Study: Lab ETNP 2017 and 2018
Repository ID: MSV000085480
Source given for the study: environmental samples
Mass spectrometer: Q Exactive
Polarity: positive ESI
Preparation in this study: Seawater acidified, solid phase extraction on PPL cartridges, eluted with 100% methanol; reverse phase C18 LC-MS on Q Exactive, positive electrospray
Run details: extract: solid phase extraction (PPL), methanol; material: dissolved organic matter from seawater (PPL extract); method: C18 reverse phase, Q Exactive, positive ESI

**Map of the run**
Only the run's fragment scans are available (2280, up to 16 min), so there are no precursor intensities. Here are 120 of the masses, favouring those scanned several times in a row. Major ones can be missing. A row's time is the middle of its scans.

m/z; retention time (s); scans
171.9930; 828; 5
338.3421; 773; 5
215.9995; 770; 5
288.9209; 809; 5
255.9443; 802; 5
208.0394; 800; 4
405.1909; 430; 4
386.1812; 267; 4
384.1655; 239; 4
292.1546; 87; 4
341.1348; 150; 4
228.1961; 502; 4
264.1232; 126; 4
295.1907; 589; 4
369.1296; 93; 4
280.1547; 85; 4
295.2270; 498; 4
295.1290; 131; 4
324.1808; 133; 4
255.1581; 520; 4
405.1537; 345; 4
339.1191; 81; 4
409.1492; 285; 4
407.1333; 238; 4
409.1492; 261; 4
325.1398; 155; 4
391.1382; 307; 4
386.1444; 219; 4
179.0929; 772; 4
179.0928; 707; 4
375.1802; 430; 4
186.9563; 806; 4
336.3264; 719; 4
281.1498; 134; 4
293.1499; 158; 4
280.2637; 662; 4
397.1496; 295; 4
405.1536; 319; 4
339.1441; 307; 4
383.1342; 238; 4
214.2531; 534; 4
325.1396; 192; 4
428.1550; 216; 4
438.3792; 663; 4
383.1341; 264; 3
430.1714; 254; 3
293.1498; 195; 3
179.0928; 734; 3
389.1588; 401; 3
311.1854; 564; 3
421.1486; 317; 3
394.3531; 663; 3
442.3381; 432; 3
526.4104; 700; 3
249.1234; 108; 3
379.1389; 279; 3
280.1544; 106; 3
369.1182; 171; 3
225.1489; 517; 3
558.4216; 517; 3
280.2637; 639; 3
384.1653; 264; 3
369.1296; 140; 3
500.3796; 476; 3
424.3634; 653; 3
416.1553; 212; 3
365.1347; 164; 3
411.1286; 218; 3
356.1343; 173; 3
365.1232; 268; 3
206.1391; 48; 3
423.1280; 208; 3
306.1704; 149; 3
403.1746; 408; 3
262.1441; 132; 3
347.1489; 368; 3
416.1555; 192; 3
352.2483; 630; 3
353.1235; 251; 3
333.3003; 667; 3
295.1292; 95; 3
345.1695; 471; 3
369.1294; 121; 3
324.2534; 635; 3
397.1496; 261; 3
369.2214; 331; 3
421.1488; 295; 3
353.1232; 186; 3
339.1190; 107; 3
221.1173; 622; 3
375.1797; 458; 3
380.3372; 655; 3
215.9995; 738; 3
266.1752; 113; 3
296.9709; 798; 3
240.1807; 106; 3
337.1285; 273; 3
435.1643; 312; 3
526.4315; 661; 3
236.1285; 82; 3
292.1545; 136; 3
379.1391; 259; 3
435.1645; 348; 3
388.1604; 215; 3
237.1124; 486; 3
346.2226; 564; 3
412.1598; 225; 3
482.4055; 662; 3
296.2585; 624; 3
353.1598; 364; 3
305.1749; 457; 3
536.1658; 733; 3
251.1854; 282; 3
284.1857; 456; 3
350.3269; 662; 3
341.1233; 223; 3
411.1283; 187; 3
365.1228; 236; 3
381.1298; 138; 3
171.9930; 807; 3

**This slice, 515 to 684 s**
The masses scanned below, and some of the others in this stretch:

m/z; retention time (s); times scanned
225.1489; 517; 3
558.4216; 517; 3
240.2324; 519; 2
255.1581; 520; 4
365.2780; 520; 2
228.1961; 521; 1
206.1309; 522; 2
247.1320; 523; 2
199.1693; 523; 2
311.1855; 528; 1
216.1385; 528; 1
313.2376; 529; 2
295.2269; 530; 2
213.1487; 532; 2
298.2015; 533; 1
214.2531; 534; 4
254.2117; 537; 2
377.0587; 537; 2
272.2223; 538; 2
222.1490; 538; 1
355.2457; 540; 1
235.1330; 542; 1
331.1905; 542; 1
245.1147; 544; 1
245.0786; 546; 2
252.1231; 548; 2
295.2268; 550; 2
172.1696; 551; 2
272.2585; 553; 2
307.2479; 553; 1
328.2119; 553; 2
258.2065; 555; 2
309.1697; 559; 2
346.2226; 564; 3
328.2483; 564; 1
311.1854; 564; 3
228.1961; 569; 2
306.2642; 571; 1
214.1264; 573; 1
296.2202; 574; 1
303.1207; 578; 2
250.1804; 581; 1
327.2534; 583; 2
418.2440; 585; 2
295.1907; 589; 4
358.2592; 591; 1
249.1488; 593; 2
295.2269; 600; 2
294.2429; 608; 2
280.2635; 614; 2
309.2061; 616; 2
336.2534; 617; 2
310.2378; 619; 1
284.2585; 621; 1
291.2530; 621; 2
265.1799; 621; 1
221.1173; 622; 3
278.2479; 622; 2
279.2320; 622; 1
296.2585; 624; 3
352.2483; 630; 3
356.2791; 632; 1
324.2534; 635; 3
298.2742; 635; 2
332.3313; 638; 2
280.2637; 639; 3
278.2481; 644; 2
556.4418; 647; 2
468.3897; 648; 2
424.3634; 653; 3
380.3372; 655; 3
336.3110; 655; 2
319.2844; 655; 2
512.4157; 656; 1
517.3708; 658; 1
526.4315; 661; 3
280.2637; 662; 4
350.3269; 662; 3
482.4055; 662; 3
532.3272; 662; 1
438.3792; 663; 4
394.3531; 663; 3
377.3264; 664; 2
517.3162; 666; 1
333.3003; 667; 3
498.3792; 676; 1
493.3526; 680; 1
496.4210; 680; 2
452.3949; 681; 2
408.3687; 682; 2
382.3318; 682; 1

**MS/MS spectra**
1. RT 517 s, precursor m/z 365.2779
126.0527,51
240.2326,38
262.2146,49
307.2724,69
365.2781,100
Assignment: [M+Na]+ of C19H38N2O3: Lauramidopropyl betaine, CCCCCCCCCCCC(=O)NCCC[N+](C)(C)CC(=O)[O-], or an isomer much like it. Confidence 0.94. Likely class: Carboxylic acids and derivatives.
Peaks:
  126.0527: C4H9NNaO2+
  240.2326: C15H30NO+ (loss of C4H8NNaO2)
  262.2146: C15H29NNaO+ (loss of C4H9NO2)
  307.2724: C17H36N2NaO+ (loss of C2H2O2)
  365.2781: C19H38N2NaO3+ (precursor)

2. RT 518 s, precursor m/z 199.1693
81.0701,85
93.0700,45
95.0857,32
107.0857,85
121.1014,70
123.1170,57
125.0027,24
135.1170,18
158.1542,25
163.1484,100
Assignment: Composition C12H23O2+; not identified further. Confidence 1.00.
Peaks:
  81.0701: C6H9+ (loss of C6H14O2)
  93.0700: C7H9+
  95.0857: C7H11+ (loss of C5H12O2)
  107.0857: C8H11+
  121.1014: C9H13+
  123.1170: C9H15+ (loss of C3H8O2)
  135.1170: C10H15+
  163.1484: C12H19+ (loss of 2 H2O)

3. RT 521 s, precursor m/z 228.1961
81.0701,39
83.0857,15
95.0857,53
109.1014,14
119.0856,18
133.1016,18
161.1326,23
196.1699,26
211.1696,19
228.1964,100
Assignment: Likely formula C13H25NO2 ([M+H]+, ion C13H26NO2+). Confidence 0.88.
Peaks:
  81.0701: C6H9+ (loss of C7H17NO2)
  83.0857: C6H11+ (loss of C7H15NO2)
  95.0857: C7H11+ (loss of C6H15NO2)
  109.1014: C8H13+ (loss of C5H13NO2)
  119.0856: C9H11+
  133.1016: C10H13+
  161.1326: C12H17+
  196.1699: C12H22NO+ (loss of CH4O)
  211.1696: C13H23O2+ (loss of NH3)
  228.1964: C13H26NO2+ (precursor)

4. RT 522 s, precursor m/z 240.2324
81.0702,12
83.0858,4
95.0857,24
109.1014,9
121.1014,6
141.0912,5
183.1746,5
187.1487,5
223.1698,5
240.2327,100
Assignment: Composition C15H30NO+; not identified further. Confidence 0.99.
Peaks:
  81.0702: C6H9+ (loss of C9H21NO)
  83.0858: C6H11+ (loss of C9H19NO)
  95.0857: C7H11+ (loss of C8H19NO)
  109.1014: C8H13+ (loss of C7H17NO)
  121.1014: C9H13+
  183.1746: C12H23O+ (loss of C3H7N)
  240.2327: C15H30NO+ (precursor)

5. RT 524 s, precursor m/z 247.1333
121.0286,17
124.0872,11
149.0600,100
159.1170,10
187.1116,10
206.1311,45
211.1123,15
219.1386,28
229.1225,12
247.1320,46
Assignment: Composition C15H19O3+; not identified further. Confidence 1.00.
Peaks:
  121.0286: C7H5O2+ (loss of C8H14O)
  149.0600: C9H9O2+ (loss of C6H10O)
  159.1170: C12H15+ (loss of C3H4O3)
  187.1116: C13H15O+ (loss of C2H4O2)
  206.1311: C13H18O2+•
  211.1123: C15H15O+ (loss of 2 H2O)
  219.1386: C14H19O2+ (loss of CO)
  229.1225: C15H17O2+ (loss of H2O)
  247.1320: C15H19O3+ (precursor)
Candidates for C15H20O4 [M+H-H2O]+, with the chance of each:
  10% 5-(4-ethoxyphenyl)-3,3-dimethyl-5-oxopentanoic acid, CCOc1ccc(C(=O)CC(C)(C)CC(=O)O)cc1
  90% other

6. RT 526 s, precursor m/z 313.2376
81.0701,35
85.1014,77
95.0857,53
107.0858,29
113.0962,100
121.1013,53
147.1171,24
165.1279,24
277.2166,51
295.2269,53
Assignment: Composition C18H33O4+; not identified further. Confidence 0.99.
Peaks:
  81.0701: C6H9+
  85.1014: C6H13+
  95.0857: C7H11+
  107.0858: C8H11+
  113.0962: C7H13O+
  121.1013: C9H13+ (loss of C9H20O4)
  147.1171: C11H15+
  165.1279: C11H17O+ (loss of C7H16O3)
  277.2166: C18H29O2+ (loss of 2 H2O)
  295.2269: C18H31O3+ (loss of H2O)

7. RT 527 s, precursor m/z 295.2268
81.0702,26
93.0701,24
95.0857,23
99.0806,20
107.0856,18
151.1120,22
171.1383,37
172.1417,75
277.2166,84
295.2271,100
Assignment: Composition C18H31O3+; not identified further. Confidence 1.00.
Peaks:
  81.0702: C6H9+
  93.0701: C7H9+
  95.0857: C7H11+
  99.0806: C6H11O+ (loss of C12H20O2)
  107.0856: C8H11+ (loss of C10H20O3)
  151.1120: C10H15O+ (loss of C8H16O2)
  171.1383: C10H19O2+ (loss of C8H12O)
  277.2166: C18H29O2+ (loss of H2O)
  295.2271: C18H31O3+ (precursor)

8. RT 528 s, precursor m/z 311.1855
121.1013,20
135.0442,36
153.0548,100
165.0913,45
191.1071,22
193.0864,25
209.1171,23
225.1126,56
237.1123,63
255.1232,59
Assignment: Composition C17H27O5+; not identified further. Confidence 0.99.
Peaks:
  121.1013: C9H13+ (loss of C8H14O5)
  135.0442: C8H7O2+ (loss of C9H20O3)
  153.0548: C8H9O3+ (loss of C9H18O2)
  165.0913: C10H13O2+ (loss of C7H14O3)
  191.1071: C12H15O2+ (loss of C5H12O3)
  193.0864: C11H13O3+ (loss of C6H14O2)
  209.1171: C12H17O3+ (loss of C5H10O2)
  225.1126: C12H17O4+ (loss of C5H10O)
  237.1123: C13H17O4+ (loss of C4H10O)
  255.1232: C13H19O5+ (loss of C4H8)

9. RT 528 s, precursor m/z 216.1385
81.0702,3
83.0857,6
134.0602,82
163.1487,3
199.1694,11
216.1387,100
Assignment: Likely formula C14H17NO ([M+H]+, ion C14H18NO+). Confidence 0.86.
Peaks:
  83.0857: C6H11+ (loss of C8H7NO)
  134.0602: C8H8NO+ (loss of C6H10)
  216.1387: C14H18NO+ (precursor)
Candidates for C14H17NO [M+H]+, with the chance of each:
  41% 2-cyclohexyl-3H-isoindol-1-one, O=C1c2ccccc2CN1C1CCCCC1
  59% other

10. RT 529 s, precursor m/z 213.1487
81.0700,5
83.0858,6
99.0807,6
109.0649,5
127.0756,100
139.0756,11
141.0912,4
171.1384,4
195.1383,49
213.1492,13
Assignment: Composition C12H21O3+; not identified further. Confidence 1.00.
Peaks:
  81.0700: C6H9+ (loss of C6H12O3)
  83.0858: C6H11+ (loss of C6H10O3)
  99.0807: C6H11O+ (loss of C6H10O2)
  109.0649: C7H9O+ (loss of C5H12O2)
  127.0756: C7H11O2+ (loss of C5H10O)
  139.0756: C8H11O2+ (loss of C4H10O)
  171.1384: C10H19O2+ (loss of C2H2O)
  195.1383: C12H19O2+ (loss of H2O)
  213.1492: C12H21O3+ (precursor)

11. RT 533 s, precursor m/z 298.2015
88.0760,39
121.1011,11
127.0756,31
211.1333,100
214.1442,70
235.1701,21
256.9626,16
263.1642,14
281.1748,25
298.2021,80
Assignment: Composition C16H28NO4+; not identified further. Confidence 0.99.
Peaks:
  121.1011: C9H13+ (loss of C7H15NO4)
  127.0756: C7H11O2+ (loss of C9H17NO2)
  211.1333: C12H19O3+ (loss of C4H9NO)
  214.1442: C11H20NO3+ (loss of C5H8O)
  235.1701: C15H23O2+ (loss of CH5NO2)
  263.1642: C16H23O3+ (loss of H2O + NH3)
  281.1748: C16H25O4+ (loss of NH3)
  298.2021: C16H28NO4+ (precursor)

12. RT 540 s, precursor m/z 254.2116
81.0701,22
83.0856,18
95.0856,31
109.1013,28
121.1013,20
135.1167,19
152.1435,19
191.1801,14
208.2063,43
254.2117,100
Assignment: Composition C15H28NO2+; not identified further. Confidence 0.99.
Peaks:
  81.0701: C6H9+ (loss of C9H19NO2)
  83.0856: C6H11+ (loss of C9H17NO2)
  95.0856: C7H11+ (loss of C8H17NO2)
  109.1013: C8H13+ (loss of C7H15NO2)
  121.1013: C9H13+ (loss of C6H15NO2)
  135.1167: C10H15+ (loss of C5H13NO2)
  152.1435: C10H18N+ (loss of C5H10O2)
  191.1801: C14H23+ (loss of CH5NO2)
  208.2063: C14H26N+ (loss of CH2O2)
  254.2117: C15H28NO2+ (precursor)

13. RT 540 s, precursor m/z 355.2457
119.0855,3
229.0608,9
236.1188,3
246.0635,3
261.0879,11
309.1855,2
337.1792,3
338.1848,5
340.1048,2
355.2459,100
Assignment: Composition C18H36NaO5+; not identified further. This ion alone may not settle the call.

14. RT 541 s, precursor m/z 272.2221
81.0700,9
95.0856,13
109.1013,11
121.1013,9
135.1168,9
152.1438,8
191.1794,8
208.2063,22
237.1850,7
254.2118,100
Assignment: Likely formula C15H29NO3 ([M+H]+, ion C15H30NO3+). Confidence 0.98.
Peaks:
  81.0700: C6H9+ (loss of C9H21NO3)
  95.0856: C7H11+ (loss of C8H19NO3)
  109.1013: C8H13+ (loss of C7H17NO3)
  121.1013: C9H13+
  135.1168: C10H15+
  152.1438: C10H18N+ (loss of C5H12O3)
  191.1794: C14H23+
  208.2063: C14H26N+ (loss of CH2O2 + H2O)
  237.1850: C15H25O2+ (loss of H2O + NH3)
  254.2118: C15H28NO2+ (loss of H2O)
Candidates for C15H29NO3 [M+H]+, with the chance of each:
  16% 15-amino-15-oxopentadecanoic acid, NC(=O)CCCCCCCCCCCCCC(=O)O (in silico)
  84% other

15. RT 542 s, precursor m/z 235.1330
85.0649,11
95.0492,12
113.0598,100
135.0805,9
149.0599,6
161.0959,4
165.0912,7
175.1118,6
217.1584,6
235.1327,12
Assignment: Composition C14H19O3+; not identified further. Confidence 1.00.
Peaks:
  85.0649: C5H9O+ (loss of C9H10O2)
  95.0492: C6H7O+ (loss of C8H12O2)
  113.0598: C6H9O2+ (loss of C8H10O)
  135.0805: C9H11O+ (loss of C5H8O2)
  149.0599: C9H9O2+ (loss of C5H10O)
  165.0912: C10H13O2+ (loss of C4H6O)
  175.1118: C12H15O+ (loss of C2H4O2)
  235.1327: C14H19O3+ (precursor)

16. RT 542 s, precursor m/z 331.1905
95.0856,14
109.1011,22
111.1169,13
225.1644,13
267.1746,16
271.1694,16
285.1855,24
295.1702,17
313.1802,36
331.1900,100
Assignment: Composition C20H27O4+; not identified further. Confidence 0.99.
Peaks:
  95.0856: C7H11+
  109.1011: C8H13+
  111.1169: C8H15+
  225.1644: C17H21+ (loss of C3H6O4)
  267.1746: C19H23O+ (loss of CH2O2 + H2O)
  271.1694: C18H23O2+ (loss of C2H4O2)
  285.1855: C19H25O2+ (loss of CH2O2)
  295.1702: C20H23O2+ (loss of 2 H2O)
  313.1802: C20H25O3+ (loss of H2O)
  331.1900: C20H27O4+ (precursor)

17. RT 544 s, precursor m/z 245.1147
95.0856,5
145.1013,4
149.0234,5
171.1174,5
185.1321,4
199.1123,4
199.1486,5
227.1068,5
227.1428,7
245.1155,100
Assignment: Likely formula C13H18O3 ([M+Na]+, ion C13H18NaO3+). This ion alone may not settle the call. Confidence 0.75.
Peaks:
  95.0856: C7H11+ (loss of C6H7NaO3)
  145.1013: C11H13+ (loss of C2H5NaO3)
  171.1174: C13H15+
  245.1155: C13H18NaO3+ (precursor)

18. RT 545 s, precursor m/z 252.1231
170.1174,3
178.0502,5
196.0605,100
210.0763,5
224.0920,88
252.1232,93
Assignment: Composition C13H18NO4+; not identified further. Confidence 1.00.
Peaks:
  178.0502: C9H8NO3+ (loss of C4H10O)
  196.0605: C9H10NO4+ (loss of C4H8)
  210.0763: C10H12NO4+ (loss of C3H6)
  224.0920: C11H14NO4+ (loss of C2H4)
  252.1232: C13H18NO4+ (precursor)

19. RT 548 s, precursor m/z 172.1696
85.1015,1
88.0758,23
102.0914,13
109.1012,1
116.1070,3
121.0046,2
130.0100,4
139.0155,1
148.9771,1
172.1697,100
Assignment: Likely formula C10H21NO ([M+H]+, ion C10H22NO+). Confidence 0.99.
Peaks:
  85.1015: C6H13+ (loss of C4H9NO)
  88.0758: C4H10NO+ (loss of C6H12)
  102.0914: C5H12NO+ (loss of C5H10)
  109.1012: C8H13+
  116.1070: C6H14NO+ (loss of C4H8)
  172.1697: C10H22NO+ (precursor)
Candidates for C10H21NO [M+H]+, with the chance of each:
  20% Decanamide, CCCCCCCCCC(N)=O
  80% other

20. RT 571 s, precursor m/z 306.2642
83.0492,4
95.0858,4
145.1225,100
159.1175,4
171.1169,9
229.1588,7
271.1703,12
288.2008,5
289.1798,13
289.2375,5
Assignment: Best ion formula, uncertain: C16H36NO4+. Confidence 0.89.
Peaks:
  95.0858: C7H11+
  145.1225: C8H17O2+ (loss of C8H19NO2)
  289.2375: C16H33O4+ (loss of NH3)

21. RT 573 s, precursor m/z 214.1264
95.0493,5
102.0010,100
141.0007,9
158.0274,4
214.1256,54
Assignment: C11H19NOS, seen as [M+H]+; assigned to Octhilinone, CCCCCCCCn1sccc1=O. Confidence 0.93.
Peaks:
  95.0493: C6H7O+ (loss of C5H13NS)
  102.0010: C3H4NOS+ (loss of C8H16)
  214.1256: C11H20NOS+ (precursor)
Candidates for C11H19NOS [M+H]+, with the chance of each:
  93% Octhilinone, CCCCCCCCn1sccc1=O
  7% other

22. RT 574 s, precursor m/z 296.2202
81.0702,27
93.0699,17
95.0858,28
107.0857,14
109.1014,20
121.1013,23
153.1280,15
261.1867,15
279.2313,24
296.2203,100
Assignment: Composition C15H31NNaO3+; not identified further. This ion alone may not settle the call. Confidence 0.91.
Peaks:
  81.0702: C6H9+
  93.0699: C7H9+
  95.0858: C7H11+
  107.0857: C8H11+
  109.1014: C8H13+
  121.1013: C9H13+
  153.1280: C10H17O+
  296.2203: C15H31NNaO3+ (precursor)

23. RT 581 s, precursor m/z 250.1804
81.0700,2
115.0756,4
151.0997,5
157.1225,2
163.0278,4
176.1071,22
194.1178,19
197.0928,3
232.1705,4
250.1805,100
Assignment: Likely formula C15H23NO2 ([M+H]+, ion C15H24NO2+). Confidence 0.78.
Peaks:
  81.0700: C6H9+ (loss of C9H15NO2)
  115.0756: C6H11O2+ (loss of C9H13N)
  151.0997: C9H13NO+•
  157.1225: C9H17O2+ (loss of C6H7N)
  176.1071: C11H14NO+ (loss of C4H10O)
  194.1178: C11H16NO2+ (loss of C4H8)
  232.1705: C15H22NO+ (loss of H2O)
  250.1805: C15H24NO2+ (precursor)

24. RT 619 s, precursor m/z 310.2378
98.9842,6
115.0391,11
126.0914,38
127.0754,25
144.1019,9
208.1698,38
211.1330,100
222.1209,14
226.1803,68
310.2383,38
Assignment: Likely formula C18H31NO3 ([M+H]+, ion C18H32NO3+). Confidence 0.94.
Peaks:
  115.0391: C5H7O3+ (loss of C13H25N)
  126.0914: C7H12NO+ (loss of C11H20O2)
  127.0754: C7H11O2+ (loss of C11H21NO)
  144.1019: C7H14NO2+ (loss of C11H18O)
  208.1698: C13H22NO+ (loss of C5H10O2)
  211.1330: C12H19O3+ (loss of C6H13N)
  226.1803: C13H24NO2+ (loss of C5H8O)
  310.2383: C18H32NO3+ (precursor)

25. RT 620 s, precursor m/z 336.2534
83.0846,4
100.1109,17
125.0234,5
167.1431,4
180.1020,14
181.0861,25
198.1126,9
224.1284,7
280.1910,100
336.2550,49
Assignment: Composition C20H34NO3+; not identified further. Confidence 1.00.
Peaks:
  125.0234: C6H5O3+
  167.1431: C11H19O+ (loss of C9H15NO2)
  180.1020: C10H14NO2+ (loss of C10H20O)
  181.0861: C10H13O3+ (loss of C10H21N)
  198.1126: C10H16NO3+ (loss of C10H18)
  224.1284: C12H18NO3+ (loss of C8H16)
  280.1910: C16H26NO3+ (loss of C4H8)
  336.2550: C20H34NO3+ (precursor)

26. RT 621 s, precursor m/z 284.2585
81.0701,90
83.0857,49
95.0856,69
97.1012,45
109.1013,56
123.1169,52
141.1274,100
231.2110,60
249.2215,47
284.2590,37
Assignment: Composition C17H34NO2+; not identified further. Confidence 1.00.
Peaks:
  81.0701: C6H9+
  83.0857: C6H11+
  95.0856: C7H11+ (loss of C10H23NO2)
  97.1012: C7H13+ (loss of C10H21NO2)
  109.1013: C8H13+ (loss of C9H21NO2)
  123.1169: C9H15+ (loss of C8H19NO2)
  141.1274: C9H17O+ (loss of C8H17NO)
  231.2110: C17H27+ (loss of 2 H2O + NH3)
  249.2215: C17H29O+ (loss of H2O + NH3)
  284.2590: C17H34NO2+ (precursor)

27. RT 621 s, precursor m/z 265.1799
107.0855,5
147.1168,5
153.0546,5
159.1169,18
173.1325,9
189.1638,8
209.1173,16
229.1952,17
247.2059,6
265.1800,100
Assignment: Likely formula C16H24O3 ([M+H]+, ion C16H25O3+). Confidence 0.95.
Peaks:
  107.0855: C8H11+ (loss of C8H14O3)
  147.1168: C11H15+ (loss of C5H10O3)
  153.0546: C8H9O3+ (loss of C8H16)
  159.1169: C12H15+ (loss of C4H10O3)
  173.1325: C13H17+ (loss of C3H8O3)
  189.1638: C14H21+ (loss of C2H4O3)
  209.1173: C12H17O3+ (loss of C4H8)
  265.1800: C16H25O3+ (precursor)

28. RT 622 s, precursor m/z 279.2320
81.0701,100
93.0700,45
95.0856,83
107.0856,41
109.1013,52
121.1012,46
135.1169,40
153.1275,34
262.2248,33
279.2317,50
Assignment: Composition C18H31O2+; not identified further. Confidence 1.00. Likely class: Fatty Acyls.
Peaks:
  81.0701: C6H9+ (loss of C12H22O2)
  93.0700: C7H9+ (loss of C11H22O2)
  95.0856: C7H11+ (loss of C11H20O2)
  107.0856: C8H11+ (loss of C10H20O2)
  109.1013: C8H13+ (loss of C10H18O2)
  121.1012: C9H13+ (loss of C9H18O2)
  135.1169: C10H15+ (loss of C8H16O2)
  153.1275: C10H17O+ (loss of C8H14O)
  279.2317: C18H31O2+ (precursor)

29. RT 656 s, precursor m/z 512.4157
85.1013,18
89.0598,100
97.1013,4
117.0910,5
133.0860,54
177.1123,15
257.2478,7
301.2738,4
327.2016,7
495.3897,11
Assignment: Likely Dodecylheptaglycol, CCCCCCCCCCCCOCCOCCOCCOCCOCCOCCOCCO or a close isomer (C26H54O8, [M+NH4]+). Confidence 0.70. Likely class: Organooxygen compounds.
Peaks:
  85.1013: C6H13+
  89.0598: C4H9O2+
  97.1013: C7H13+
  117.0910: C6H13O2+
  133.0860: C6H13O3+
  177.1123: C8H17O4+
  257.2478: C16H33O2+
  327.2016: C14H31O8+ (loss of C12H27N)
  495.3897: C26H55O8+ (loss of NH3)

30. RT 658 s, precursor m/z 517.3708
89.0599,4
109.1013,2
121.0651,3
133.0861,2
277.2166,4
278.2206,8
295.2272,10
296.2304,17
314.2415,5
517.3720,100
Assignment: Comes out with scan 29, and the two masses fit one molecule, C26H54O8, as [M+NH4]+ there and [M+Na]+ here. The ion is then C26H54NaO8+.

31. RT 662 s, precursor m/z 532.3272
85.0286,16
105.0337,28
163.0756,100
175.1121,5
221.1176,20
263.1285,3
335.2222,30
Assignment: Composition C30H46NO7+; not identified further. Confidence 0.98.
Peaks:
  85.0286: C4H5O2+
  105.0337: C7H5O+
  163.0756: C10H11O2+
  175.1121: C12H15O+
  221.1176: C13H17O3+
  335.2222: C20H31O4+ (loss of C10H15NO3)

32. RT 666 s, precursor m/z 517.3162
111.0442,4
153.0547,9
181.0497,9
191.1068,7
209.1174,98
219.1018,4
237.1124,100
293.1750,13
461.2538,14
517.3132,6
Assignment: Likely formula C30H44O7 ([M+H]+, ion C30H45O7+). Confidence 0.71.
Peaks:
  111.0442: C6H7O2+
  153.0547: C8H9O3+
  181.0497: C9H9O4+
  191.1068: C12H15O2+
  209.1174: C12H17O3+
  237.1124: C13H17O4+
  293.1750: C17H25O4+
  461.2538: C26H37O7+ (loss of C4H8)
  517.3132: C30H45O7+ (precursor)

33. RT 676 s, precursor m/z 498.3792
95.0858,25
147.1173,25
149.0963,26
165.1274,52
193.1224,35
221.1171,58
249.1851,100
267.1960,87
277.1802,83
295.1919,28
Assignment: Best ion formula, uncertain: C28H52NO6+. Confidence 0.77.
Peaks:
  95.0858: C7H11+
  147.1173: C11H15+
  149.0963: C10H13O+
  165.1274: C11H17O+
  193.1224: C12H17O2+
  221.1171: C13H17O3+
  249.1851: C16H25O2+
  267.1960: C16H27O3+

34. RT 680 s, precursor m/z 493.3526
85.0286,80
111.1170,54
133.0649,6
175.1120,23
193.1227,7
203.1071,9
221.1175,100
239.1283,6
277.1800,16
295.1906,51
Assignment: Best ion formula, uncertain: C29H49O6+. Confidence 0.83.
Peaks:
  85.0286: C4H5O2+
  111.1170: C8H15+
  133.0649: C9H9O+
  175.1120: C12H15O+
  193.1227: C12H17O2+
  203.1071: C13H15O2+
  221.1175: C13H17O3+
  239.1283: C13H19O4+
  277.1800: C17H25O3+
  295.1906: C17H27O4+ (loss of C12H22O2)

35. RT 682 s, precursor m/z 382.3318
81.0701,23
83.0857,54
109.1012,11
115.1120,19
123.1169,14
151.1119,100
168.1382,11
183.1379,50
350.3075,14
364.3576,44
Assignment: Likely formula C23H43NO3 ([M+H]+, ion C23H44NO3+). Confidence 0.84.
Peaks:
  81.0701: C6H9+
  83.0857: C6H11+
  109.1012: C8H13+
  115.1120: C7H15O+
  123.1169: C9H15+
  151.1119: C10H15O+
  168.1382: C10H18NO+
  183.1379: C11H19O2+ (loss of C12H25NO)

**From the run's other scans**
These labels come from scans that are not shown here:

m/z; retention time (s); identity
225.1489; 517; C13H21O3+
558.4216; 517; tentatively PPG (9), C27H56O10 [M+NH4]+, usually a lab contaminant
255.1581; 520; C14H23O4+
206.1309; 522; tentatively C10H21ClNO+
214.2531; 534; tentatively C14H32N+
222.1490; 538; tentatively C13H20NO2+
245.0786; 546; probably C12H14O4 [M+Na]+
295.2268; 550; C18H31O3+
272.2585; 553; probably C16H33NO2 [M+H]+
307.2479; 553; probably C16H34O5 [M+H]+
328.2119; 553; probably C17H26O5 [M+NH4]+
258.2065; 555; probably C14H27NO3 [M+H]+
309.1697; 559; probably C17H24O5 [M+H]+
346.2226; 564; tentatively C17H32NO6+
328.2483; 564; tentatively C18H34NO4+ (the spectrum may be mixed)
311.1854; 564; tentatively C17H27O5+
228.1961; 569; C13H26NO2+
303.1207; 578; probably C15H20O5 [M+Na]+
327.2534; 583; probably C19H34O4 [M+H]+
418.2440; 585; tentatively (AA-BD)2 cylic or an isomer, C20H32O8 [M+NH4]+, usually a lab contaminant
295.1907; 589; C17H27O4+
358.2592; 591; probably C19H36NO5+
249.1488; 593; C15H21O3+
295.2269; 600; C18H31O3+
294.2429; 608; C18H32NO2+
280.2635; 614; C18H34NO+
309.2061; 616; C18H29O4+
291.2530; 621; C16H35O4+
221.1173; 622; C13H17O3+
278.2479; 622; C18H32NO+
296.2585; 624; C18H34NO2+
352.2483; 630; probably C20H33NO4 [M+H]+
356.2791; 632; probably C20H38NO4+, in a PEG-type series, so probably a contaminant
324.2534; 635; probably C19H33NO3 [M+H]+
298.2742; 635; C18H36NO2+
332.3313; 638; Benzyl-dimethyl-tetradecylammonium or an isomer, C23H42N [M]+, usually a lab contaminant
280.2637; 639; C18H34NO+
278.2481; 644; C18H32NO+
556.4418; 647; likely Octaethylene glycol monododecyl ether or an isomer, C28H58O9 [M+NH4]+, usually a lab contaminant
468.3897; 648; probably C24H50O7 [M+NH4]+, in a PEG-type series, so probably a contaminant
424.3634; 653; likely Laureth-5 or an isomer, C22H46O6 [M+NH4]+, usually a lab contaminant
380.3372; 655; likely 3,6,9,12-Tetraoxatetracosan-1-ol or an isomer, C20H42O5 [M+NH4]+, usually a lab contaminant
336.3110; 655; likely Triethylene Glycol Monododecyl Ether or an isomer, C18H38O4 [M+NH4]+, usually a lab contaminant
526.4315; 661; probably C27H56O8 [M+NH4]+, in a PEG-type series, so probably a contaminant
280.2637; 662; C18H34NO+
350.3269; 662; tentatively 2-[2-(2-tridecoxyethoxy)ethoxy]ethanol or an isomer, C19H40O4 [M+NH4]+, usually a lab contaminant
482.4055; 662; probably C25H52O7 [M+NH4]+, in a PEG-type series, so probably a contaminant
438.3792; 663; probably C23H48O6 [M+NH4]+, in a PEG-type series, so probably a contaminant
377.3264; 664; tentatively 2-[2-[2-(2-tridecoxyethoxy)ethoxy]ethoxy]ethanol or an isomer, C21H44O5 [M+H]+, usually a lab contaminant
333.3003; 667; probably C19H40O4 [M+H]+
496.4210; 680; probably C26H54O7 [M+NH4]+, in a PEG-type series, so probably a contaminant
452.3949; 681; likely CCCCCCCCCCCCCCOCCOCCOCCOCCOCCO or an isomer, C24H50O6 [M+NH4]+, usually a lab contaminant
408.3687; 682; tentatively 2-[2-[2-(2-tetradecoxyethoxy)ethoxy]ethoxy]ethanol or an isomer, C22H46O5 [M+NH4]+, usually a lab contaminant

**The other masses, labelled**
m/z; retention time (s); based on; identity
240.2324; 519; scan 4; C15H30NO+
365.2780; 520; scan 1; Lauramidopropyl betaine or an isomer, C19H38N2O3 [M+Na]+, usually a lab contaminant
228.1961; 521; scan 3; probably C13H25NO2 [M+H]+
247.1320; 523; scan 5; C15H19O3+
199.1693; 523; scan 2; C12H23O2+
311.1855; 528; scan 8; C17H27O5+
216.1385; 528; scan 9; probably C14H17NO [M+H]+
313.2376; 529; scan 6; C18H33O4+
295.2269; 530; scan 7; C18H31O3+
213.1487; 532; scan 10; C12H21O3+
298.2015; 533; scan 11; C16H28NO4+
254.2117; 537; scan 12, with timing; probably [M+H-H2O]+ of the molecule that gives 272.2223 (C15H29NO3)
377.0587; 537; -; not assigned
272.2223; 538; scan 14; probably C15H29NO3 [M+H]+
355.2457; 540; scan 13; probably C18H36NaO5+
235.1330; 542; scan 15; C14H19O3+
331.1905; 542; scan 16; C20H27O4+
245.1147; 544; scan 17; probably C13H18O3 [M+Na]+
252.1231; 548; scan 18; C13H18NO4+
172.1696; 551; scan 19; probably C10H21NO [M+H]+
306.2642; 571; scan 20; tentatively C16H36NO4+
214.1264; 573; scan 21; Octhilinone, C11H19NOS [M+H]+, usually a lab contaminant
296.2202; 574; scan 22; probably C15H31NNaO3+
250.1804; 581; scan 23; probably C15H23NO2 [M+H]+
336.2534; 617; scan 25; C20H34NO3+
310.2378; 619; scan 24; probably C18H31NO3 [M+H]+
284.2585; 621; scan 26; C17H34NO2+
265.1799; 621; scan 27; probably C16H24O3 [M+H]+
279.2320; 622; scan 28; C18H31O2+
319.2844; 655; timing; probably [M+H]+ of the molecule that gives 336.3110 (likely Triethylene Glycol Monododecyl Ether or an isomer), usually a lab contaminant
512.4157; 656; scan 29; likely Dodecylheptaglycol or an isomer, C26H54O8 [M+NH4]+, usually a lab contaminant
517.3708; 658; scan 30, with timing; probably [M+Na]+ of the molecule that gives 512.4157 (likely Dodecylheptaglycol or an isomer), usually a lab contaminant
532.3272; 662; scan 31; C30H46NO7+
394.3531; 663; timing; probably [M+NH4]+ of the molecule that gives 377.3264 (C21H44O5), usually a lab contaminant
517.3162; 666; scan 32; probably C30H44O7 [M+H]+
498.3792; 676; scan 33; tentatively C28H52NO6+
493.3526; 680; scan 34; tentatively C29H49O6+
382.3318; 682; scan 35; probably C23H43NO3 [M+H]+

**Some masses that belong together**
- At 538 s, 2 masses probably come from one molecule, C15H29NO3: 272.2223 [M+H]+ and 254.2117 [M+H-H2O]+.
- At 655 s, 2 masses probably come from one molecule, likely Triethylene Glycol Monododecyl Ether or an isomer (C18H38O4), usually a lab contaminant: 336.3110 [M+NH4]+ and 319.2844 [M+H]+.
- At 656 s, 2 masses probably come from one molecule, likely Dodecylheptaglycol or an isomer (C26H54O8), usually a lab contaminant: 512.4157 [M+NH4]+ and 517.3708 [M+Na]+.
- At 664 s, 2 masses probably come from one molecule, tentatively 2-[2-[2-(2-tridecoxyethoxy)ethoxy]ethoxy]ethanol or an isomer (C21H44O5), usually a lab contaminant: 377.3264 [M+H]+ and 394.3531 [M+NH4]+.